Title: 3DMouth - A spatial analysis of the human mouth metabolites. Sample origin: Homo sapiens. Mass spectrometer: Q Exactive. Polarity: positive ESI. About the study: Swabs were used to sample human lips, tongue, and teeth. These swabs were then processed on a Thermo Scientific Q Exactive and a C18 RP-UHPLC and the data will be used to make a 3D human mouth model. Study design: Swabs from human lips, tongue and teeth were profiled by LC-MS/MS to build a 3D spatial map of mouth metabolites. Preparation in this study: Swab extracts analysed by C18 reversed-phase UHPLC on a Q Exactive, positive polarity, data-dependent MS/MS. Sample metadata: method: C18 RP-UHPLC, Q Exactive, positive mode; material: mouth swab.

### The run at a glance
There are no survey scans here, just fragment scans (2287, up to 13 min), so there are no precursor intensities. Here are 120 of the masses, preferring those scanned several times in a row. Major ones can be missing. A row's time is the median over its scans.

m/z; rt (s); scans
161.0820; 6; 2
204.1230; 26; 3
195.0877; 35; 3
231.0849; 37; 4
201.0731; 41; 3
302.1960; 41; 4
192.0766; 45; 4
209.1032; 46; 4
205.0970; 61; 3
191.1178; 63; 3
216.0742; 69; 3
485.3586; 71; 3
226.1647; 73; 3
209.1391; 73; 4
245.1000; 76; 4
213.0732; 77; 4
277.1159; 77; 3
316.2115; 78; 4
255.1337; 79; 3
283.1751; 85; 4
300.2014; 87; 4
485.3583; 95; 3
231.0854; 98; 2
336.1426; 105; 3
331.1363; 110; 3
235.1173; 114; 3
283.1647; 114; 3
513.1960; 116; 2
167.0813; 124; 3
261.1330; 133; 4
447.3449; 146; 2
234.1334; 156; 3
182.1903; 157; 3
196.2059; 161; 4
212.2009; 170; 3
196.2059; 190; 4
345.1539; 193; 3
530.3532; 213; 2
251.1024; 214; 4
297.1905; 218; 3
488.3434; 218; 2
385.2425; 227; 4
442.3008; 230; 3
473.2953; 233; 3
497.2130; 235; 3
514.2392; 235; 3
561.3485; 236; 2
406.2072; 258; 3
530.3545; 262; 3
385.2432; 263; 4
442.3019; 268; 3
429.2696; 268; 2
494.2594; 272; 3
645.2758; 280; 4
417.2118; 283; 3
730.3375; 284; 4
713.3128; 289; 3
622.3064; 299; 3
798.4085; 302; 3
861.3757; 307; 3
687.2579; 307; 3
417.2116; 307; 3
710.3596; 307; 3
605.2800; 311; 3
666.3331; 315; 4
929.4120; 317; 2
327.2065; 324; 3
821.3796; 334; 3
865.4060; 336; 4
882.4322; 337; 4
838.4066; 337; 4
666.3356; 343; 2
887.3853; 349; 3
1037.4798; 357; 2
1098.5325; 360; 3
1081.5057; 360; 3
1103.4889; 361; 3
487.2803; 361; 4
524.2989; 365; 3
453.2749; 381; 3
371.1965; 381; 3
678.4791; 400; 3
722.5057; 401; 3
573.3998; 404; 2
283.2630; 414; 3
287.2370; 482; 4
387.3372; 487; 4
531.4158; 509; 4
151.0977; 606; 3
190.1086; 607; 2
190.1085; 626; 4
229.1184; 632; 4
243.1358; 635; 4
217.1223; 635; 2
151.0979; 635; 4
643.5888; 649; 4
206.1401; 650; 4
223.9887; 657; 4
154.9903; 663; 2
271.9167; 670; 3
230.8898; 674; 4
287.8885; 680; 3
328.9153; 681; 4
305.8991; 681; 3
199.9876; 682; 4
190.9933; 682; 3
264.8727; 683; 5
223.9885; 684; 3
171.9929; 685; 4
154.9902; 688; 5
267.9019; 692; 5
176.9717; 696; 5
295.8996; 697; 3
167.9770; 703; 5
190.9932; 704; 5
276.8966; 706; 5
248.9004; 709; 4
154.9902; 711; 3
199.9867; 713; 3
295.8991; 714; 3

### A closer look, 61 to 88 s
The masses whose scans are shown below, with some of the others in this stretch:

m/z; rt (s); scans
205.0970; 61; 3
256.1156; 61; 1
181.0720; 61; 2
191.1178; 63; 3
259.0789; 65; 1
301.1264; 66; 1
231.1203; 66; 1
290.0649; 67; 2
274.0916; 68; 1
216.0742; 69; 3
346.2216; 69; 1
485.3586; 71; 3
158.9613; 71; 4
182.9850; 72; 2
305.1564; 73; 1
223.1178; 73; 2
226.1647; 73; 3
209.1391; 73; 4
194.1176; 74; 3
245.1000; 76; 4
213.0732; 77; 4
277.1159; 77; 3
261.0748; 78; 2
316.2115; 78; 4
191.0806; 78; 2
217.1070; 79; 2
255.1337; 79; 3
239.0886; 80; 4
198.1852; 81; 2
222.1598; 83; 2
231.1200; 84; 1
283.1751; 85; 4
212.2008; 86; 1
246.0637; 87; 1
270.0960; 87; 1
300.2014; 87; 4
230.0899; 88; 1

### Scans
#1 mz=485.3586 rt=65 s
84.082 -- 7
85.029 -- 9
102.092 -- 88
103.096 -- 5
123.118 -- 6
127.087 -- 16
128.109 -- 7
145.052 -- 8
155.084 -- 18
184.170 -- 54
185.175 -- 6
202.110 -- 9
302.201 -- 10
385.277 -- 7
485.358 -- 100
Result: Likely formula C26H48N2O6 ([M+H]+, ion C26H49N2O6+). Estimated probability 0.88.
Peaks: 485.358 = precursor; 184.170 = C11H22NO+; 127.087 = C6H11N2O+; 102.092 = C5H12NO+; 85.029 = C4H5O2+
Structure candidates for C26H48N2O6 [M+H]+, most likely first: CC1(C)CC(OC(=O)CCC(=O)OC2CC(C)(C)N(CCO)C(C)(C)C2)CC(C)(C)N1CCO (0.35); CCON1C(C)(C)CC(OC(=O)CCC(=O)OC2CC(C)(C)N(OCC)C(C)(C)C2)CC1(C)C (0.04); something else (0.61)

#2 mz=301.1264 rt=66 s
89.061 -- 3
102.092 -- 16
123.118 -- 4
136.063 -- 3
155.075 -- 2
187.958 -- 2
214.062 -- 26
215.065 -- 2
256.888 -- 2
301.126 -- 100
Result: Likely formula C13H18N4O3 ([M+Na]+, ion C13H18N4NaO3+). Another ion of the same compound would help confirm this. Estimated probability 0.79.
Peaks: 301.126 = precursor; 214.062 = C11H8N3O2+; 136.063 = C7H8N2O+•; 123.118 = C9H15+; 102.092 = C5H12NO+

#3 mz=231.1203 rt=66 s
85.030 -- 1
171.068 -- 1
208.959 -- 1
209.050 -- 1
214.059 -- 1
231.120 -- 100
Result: Tentative composition C9H20NaO5+. A better scan would help confirm this.

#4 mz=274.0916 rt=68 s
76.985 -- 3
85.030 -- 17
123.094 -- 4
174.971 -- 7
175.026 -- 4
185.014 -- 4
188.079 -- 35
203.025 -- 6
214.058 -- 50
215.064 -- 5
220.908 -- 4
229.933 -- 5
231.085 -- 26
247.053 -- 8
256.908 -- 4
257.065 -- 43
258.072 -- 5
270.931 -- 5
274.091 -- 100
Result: Likely formula C10H13N5O3 ([M+Na]+, ion C10H13N5NaO3+). Another ion of the same compound would help confirm this. Estimated probability 0.74.
Peaks: 274.091 = precursor; 257.065 = C10H10N4NaO3+ loss of NH3; 231.085 = C9H12N4NaO2+ loss of HNCO; 214.058 = C9H9N3NaO2+ loss of CH4N2O

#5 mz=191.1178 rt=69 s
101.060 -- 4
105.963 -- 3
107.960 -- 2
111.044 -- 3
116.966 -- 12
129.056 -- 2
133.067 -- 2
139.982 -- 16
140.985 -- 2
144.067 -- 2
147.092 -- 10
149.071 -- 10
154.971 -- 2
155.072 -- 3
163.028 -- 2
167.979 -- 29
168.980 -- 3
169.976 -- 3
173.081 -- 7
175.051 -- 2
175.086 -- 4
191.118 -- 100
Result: Tentative composition C11H15N2O+. A better scan would help confirm this.

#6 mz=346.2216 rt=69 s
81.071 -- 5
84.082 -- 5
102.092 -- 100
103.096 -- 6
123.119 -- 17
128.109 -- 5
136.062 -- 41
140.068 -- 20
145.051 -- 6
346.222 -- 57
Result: Tentative composition C17H32NO6+. The call may need more than this one scan. Estimated probability 0.78.
Peaks: 346.222 = precursor; 136.062 = C4H10NO4+; 102.092 = C5H12NO+; 84.082 = C5H10N+; 81.071 = C6H9+
Structure candidates for C17H31NO6 [M+H]+, most likely first: CC1(C)CC(O)CC(C)(C)N1CCOC(=O)CCC(=O)OCCO (in silico) (0.12); COC(=O)CC(OCCN1C(C)(C)CC(O)CC1(C)C)C(=O)OC (0.04); something else (0.84)

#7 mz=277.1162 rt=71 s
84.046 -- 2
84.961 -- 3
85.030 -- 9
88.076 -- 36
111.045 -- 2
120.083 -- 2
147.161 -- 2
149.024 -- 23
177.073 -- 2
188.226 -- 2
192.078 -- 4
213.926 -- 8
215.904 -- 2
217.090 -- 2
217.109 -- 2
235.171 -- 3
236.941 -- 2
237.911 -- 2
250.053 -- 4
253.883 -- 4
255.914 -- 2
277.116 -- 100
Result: [M+Na]+ of C12H18N2O4; a weak lead is Cc1ccc(NC(=O)OCCOCCO)cc1N or something close to it. Estimated probability 0.50. Likely class: Benzene and substituted derivatives. Another ion of the same compound would help confirm this.
Peaks: 277.116 = precursor; 149.024 = C8H5O3+; 88.076 = C4H10NO+; 85.030 = C4H5O2+

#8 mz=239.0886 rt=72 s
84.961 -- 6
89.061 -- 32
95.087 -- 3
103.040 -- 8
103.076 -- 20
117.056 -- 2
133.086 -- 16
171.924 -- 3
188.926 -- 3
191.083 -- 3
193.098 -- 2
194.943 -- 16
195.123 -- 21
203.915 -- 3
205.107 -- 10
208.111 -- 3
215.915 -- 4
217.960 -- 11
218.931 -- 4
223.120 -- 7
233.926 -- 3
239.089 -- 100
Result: Composition C10H16NaO5+; not identified further. Another ion of the same compound would help confirm this.

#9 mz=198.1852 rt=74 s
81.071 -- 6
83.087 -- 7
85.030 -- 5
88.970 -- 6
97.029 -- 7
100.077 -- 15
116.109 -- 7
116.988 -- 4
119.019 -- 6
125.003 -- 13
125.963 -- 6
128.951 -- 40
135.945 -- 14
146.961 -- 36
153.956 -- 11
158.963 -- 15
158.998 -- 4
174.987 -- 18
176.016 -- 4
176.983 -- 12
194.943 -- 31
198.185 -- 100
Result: Tentative composition C12H24NO+. The call may need more than this one scan. Much of the strong signal is not assigned to this ion.

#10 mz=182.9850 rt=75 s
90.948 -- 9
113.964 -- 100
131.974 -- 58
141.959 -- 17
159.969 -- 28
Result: Likely inorganic or metal-containing ion. Estimated probability 0.80.

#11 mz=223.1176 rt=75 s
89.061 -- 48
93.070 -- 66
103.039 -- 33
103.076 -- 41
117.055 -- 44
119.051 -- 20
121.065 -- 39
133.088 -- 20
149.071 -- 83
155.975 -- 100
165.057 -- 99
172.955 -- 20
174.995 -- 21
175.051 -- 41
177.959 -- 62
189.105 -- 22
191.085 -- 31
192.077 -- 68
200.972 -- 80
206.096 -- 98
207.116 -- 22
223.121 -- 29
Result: Composition C9H19O6+; not identified further. A better scan would help confirm this. Much of the strong signal is not assigned to this ion.

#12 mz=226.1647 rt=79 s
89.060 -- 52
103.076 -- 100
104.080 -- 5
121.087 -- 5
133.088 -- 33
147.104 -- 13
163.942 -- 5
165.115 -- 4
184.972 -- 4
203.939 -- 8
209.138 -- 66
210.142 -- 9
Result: [M+NH4]+ of C9H20O5, probably COCCOCCOCCOCCO. Estimated probability 0.81. Likely class: Organooxygen compounds.
Peaks: 209.138 = C9H21O5+ loss of NH3; 103.076 = C5H11O2+ from *CCOCCOC; 89.060 = C4H9O2+
Structure candidates for C9H20O5 [M+NH4]+, most likely first: COCCOCCOCCOCCO (0.81); something else (0.19)

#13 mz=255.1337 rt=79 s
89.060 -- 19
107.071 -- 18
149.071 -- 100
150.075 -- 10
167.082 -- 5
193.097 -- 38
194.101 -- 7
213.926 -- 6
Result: Comes out with scan 7, and together they fit one molecule, C12H18N2O4, as [M+Na]+ there and [M+H]+ here. [M+H]+ of C12H18N2O4; a weak lead is Cc1ccc(NC(=O)OCCOCCO)cc1N or something close to it. Estimated probability 0.51. Likely class: Benzene and substituted derivatives.
Peaks: 193.097 = C10H13N2O2+ loss of C2H6O2; 167.082 = C8H11N2O2+ loss of C4H8O2; 149.071 = C8H9N2O+; 107.071 = C4H11O3+; 89.060 = C4H9O2+
Structure candidates for C12H18N2O4 [M+H]+, most likely first: Cc1ccc(NC(=O)OCCOCCO)cc1N (0.39); Cc1ccc(N)cc1NC(=O)OCCOCCO (0.21); Cc1c(N)cccc1NC(=O)OCCOCCO (0.15); something else (0.25)

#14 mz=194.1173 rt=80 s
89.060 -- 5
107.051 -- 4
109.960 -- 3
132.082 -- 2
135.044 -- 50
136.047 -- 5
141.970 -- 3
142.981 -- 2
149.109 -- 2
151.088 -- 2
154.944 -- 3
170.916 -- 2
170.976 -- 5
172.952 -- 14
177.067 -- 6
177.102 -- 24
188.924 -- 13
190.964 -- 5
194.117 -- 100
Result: Composition C11H16NO2+; not identified further.

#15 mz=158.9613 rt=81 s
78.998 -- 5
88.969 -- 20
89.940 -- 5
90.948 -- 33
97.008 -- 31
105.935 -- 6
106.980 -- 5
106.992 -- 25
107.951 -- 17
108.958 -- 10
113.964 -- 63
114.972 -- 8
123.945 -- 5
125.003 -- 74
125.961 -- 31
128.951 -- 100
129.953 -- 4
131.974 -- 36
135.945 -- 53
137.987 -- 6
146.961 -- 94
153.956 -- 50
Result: Likely inorganic or metal-containing ion. Estimated probability 0.80.

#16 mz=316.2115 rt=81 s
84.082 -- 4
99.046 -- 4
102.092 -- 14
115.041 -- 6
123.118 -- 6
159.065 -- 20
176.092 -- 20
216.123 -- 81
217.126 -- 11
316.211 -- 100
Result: [M+H]+ of C16H29NO5; best candidate, uncertain: COC(=O)CCC(=O)OCCN1C(C)(C)CC(O)CC1(C)C. Estimated probability 0.65.
Peaks: 316.211 = precursor; 216.123 = C10H18NO4+; 176.092 = C7H14NO4+; 159.065 = C7H11O4+; 102.092 = C5H12NO+
Structure candidates for C16H29NO5 [M+H]+, most likely first: COC(=O)CCC(=O)OCCN1C(C)(C)CC(O)CC1(C)C (0.65); C=C(CC(=O)OC)OOCCN1C(C)(C)CC(O)CC1(C)C (0.06); COC(=O)CCC(=O)OCCN1C(C)(C)CCC(O)C1(C)C (0.03); something else (0.26)

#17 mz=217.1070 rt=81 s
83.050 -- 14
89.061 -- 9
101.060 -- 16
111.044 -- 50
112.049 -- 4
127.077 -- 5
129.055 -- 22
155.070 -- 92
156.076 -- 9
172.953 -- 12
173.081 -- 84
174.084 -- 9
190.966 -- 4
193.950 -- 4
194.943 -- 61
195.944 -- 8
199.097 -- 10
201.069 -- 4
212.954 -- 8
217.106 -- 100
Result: [M+H]+ of C10H16O5; best candidate, uncertain: Lactone G (AA-DEG), O=C1CCCCC(=O)OCCOCCO1. A better scan would help confirm this. Estimated probability 0.58.
Peaks: 217.106 = precursor; 199.097 = C10H15O4+ loss of H2O; 173.081 = C8H13O4+ loss of C2H4O; 129.055 = C6H9O3+ loss of C4H8O2; 111.044 = C6H7O2+; 101.060 = C5H9O2+; 83.050 = C5H7O+
Structure candidates for C10H16O5 [M+H]+, most likely first: Lactone G (AA-DEG), O=C1CCCCC(=O)OCCOCCO1 (0.58); something else (0.42)

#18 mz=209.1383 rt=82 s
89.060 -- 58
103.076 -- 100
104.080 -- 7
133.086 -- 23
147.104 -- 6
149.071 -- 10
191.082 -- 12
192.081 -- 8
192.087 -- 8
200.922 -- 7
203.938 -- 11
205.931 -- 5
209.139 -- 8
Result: [M+H]+ of C9H20O5; a weak lead is COCCOCCOCCOCCO or something close to it. Estimated probability 0.52. Likely class: Organooxygen compounds.
Peaks: 209.139 = precursor; 133.086 = C6H13O3+ loss of C3H8O2; 103.076 = C5H11O2+; 89.060 = C4H9O2+
Structure candidates for C9H20O5 [M+H]+, most likely first: COCCOCCOCCOCCO (0.34); something else (0.66)

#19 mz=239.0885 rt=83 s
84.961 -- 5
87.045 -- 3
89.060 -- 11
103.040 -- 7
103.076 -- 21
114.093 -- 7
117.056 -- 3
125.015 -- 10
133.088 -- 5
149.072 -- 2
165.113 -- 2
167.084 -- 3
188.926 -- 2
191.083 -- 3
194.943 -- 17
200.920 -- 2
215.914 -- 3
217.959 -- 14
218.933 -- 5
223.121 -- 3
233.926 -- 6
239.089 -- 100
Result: Composition C10H16NaO5+; not identified further. Another ion of the same compound would help confirm this.

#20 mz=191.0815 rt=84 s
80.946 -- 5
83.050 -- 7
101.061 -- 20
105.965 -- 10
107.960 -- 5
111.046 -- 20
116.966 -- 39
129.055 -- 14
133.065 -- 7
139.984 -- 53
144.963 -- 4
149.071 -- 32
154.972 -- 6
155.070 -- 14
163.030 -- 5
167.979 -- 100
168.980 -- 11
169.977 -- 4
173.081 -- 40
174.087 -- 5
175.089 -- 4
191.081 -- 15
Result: Likely inorganic or metal-containing ion. A better scan would help confirm this. Estimated probability 0.78.

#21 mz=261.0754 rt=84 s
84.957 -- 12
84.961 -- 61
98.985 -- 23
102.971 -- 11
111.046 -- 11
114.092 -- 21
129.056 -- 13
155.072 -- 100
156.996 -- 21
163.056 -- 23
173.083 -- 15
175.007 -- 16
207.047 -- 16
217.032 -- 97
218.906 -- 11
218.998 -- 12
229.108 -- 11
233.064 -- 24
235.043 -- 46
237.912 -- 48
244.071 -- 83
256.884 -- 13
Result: Low-mass fragments fit 114.092 C6H12NO+.

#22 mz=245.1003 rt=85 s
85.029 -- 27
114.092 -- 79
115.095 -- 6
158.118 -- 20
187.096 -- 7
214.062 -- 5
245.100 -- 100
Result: Tentative formulas, best first: C10H14N4NaO2+ 0.11.

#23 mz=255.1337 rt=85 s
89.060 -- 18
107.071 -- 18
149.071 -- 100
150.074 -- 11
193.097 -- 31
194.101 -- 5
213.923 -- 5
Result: This mass peaks at the same time as that of scan 7, and the two masses fit one molecule, C12H18N2O4, as [M+Na]+ there and [M+H]+ here. [M+H]+ of C12H18N2O4; a weak lead is Cc1ccc(NC(=O)OCCOCCO)cc1N or something close to it. Estimated probability 0.51. Likely class: Benzene and substituted derivatives.
Peaks: 193.097 = C10H13N2O2+ loss of C2H6O2; 149.071 = C8H9N2O+; 107.071 = C4H11O3+; 89.060 = C4H9O2+
Structure candidates for C12H18N2O4 [M+H]+, most likely first: Cc1ccc(NC(=O)OCCOCCO)cc1N (0.39); Cc1ccc(N)cc1NC(=O)OCCOCCO (0.21); Cc1c(N)cccc1NC(=O)OCCOCCO (0.15); something else (0.25)

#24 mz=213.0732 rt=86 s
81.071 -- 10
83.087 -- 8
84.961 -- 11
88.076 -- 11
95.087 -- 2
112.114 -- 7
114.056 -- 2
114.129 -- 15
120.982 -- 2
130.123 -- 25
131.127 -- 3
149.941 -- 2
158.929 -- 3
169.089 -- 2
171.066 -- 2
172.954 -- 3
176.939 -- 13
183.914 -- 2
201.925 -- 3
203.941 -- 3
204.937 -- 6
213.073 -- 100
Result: Tentative composition C8H14NaO5+. A better scan would help confirm this.

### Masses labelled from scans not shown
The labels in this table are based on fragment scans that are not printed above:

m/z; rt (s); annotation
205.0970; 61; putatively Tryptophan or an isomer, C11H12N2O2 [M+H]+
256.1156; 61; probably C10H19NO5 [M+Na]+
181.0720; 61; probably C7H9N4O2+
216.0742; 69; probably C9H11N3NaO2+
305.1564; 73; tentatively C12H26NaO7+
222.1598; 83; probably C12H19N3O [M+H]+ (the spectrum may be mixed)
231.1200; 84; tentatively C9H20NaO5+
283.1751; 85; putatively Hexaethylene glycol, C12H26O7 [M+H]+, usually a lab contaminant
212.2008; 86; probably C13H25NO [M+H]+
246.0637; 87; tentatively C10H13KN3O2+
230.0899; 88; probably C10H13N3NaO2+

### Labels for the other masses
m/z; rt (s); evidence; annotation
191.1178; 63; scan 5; tentatively C11H15N2O+
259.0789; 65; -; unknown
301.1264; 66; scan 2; probably C13H18N4O3 [M+Na]+
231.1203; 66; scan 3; tentatively C9H20NaO5+
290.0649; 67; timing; probably [M+K]+ of the molecule that gives 274.0916 (C10H13N5O3)
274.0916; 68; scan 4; probably C10H13N5O3 [M+Na]+
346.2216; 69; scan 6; tentatively C17H32NO6+
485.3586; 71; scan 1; probably C26H48N2O6 [M+H]+
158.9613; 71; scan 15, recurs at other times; probably an inorganic or metal-containing ion (perhaps background, or a peak's tail)
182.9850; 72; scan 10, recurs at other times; probably an inorganic or metal-containing ion (perhaps background, or a peak's tail)
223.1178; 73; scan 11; probably C9H19O6+ (the spectrum may be mixed)
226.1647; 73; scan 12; likely COCCOCCOCCOCCO, C9H20O5 [M+NH4]+, usually a lab contaminant
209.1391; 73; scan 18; tentatively COCCOCCOCCOCCO or an isomer, C9H20O5 [M+H]+, usually a lab contaminant
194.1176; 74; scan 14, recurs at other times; probably C11H16NO2+ (perhaps background, or a peak's tail)
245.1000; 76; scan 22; unknown
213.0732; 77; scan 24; tentatively C8H14NaO5+
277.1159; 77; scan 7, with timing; probably [M+Na]+ of the molecule that gives 255.1337 (tentatively Cc1ccc(NC(=O)OCCOCCO)cc1N or an isomer)
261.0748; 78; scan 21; unknown
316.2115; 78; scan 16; tentatively COC(=O)CCC(=O)OCCN1C(C)(C)CC(O)CC1(C)C, C16H29NO5 [M+H]+, usually a lab contaminant
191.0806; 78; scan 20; probably an inorganic or metal-containing ion
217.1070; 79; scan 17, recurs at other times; tentatively Lactone G (AA-DEG), C10H16O5 [M+H]+, usually a lab contaminant (perhaps background, or a peak's tail)
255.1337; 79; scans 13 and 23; tentatively Cc1ccc(NC(=O)OCCOCCO)cc1N or an isomer, C12H18N2O4 [M+H]+
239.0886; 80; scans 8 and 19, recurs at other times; probably C10H16NaO5+ (perhaps background, or a peak's tail)
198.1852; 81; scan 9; tentatively C12H24NO+ (the spectrum may be mixed)
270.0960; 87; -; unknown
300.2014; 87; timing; probably [M+NH4]+ of the molecule that gives 283.1751 (putatively Hexaethylene glycol), usually a lab contaminant

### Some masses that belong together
- At 68 s, 2 masses probably come from one molecule, C10H13N5O3: 274.0916 [M+Na]+ and 290.0649 [M+K]+.
- At 79 s, 2 masses probably come from one molecule, tentatively Cc1ccc(NC(=O)OCCOCCO)cc1N or an isomer (C12H18N2O4): 255.1337 [M+H]+ and 277.1159 [M+Na]+.
- At 85 s, 2 masses probably come from one molecule, putatively Hexaethylene glycol (C12H26O7), usually a lab contaminant: 283.1751 [M+H]+ and 300.2014 [M+NH4]+.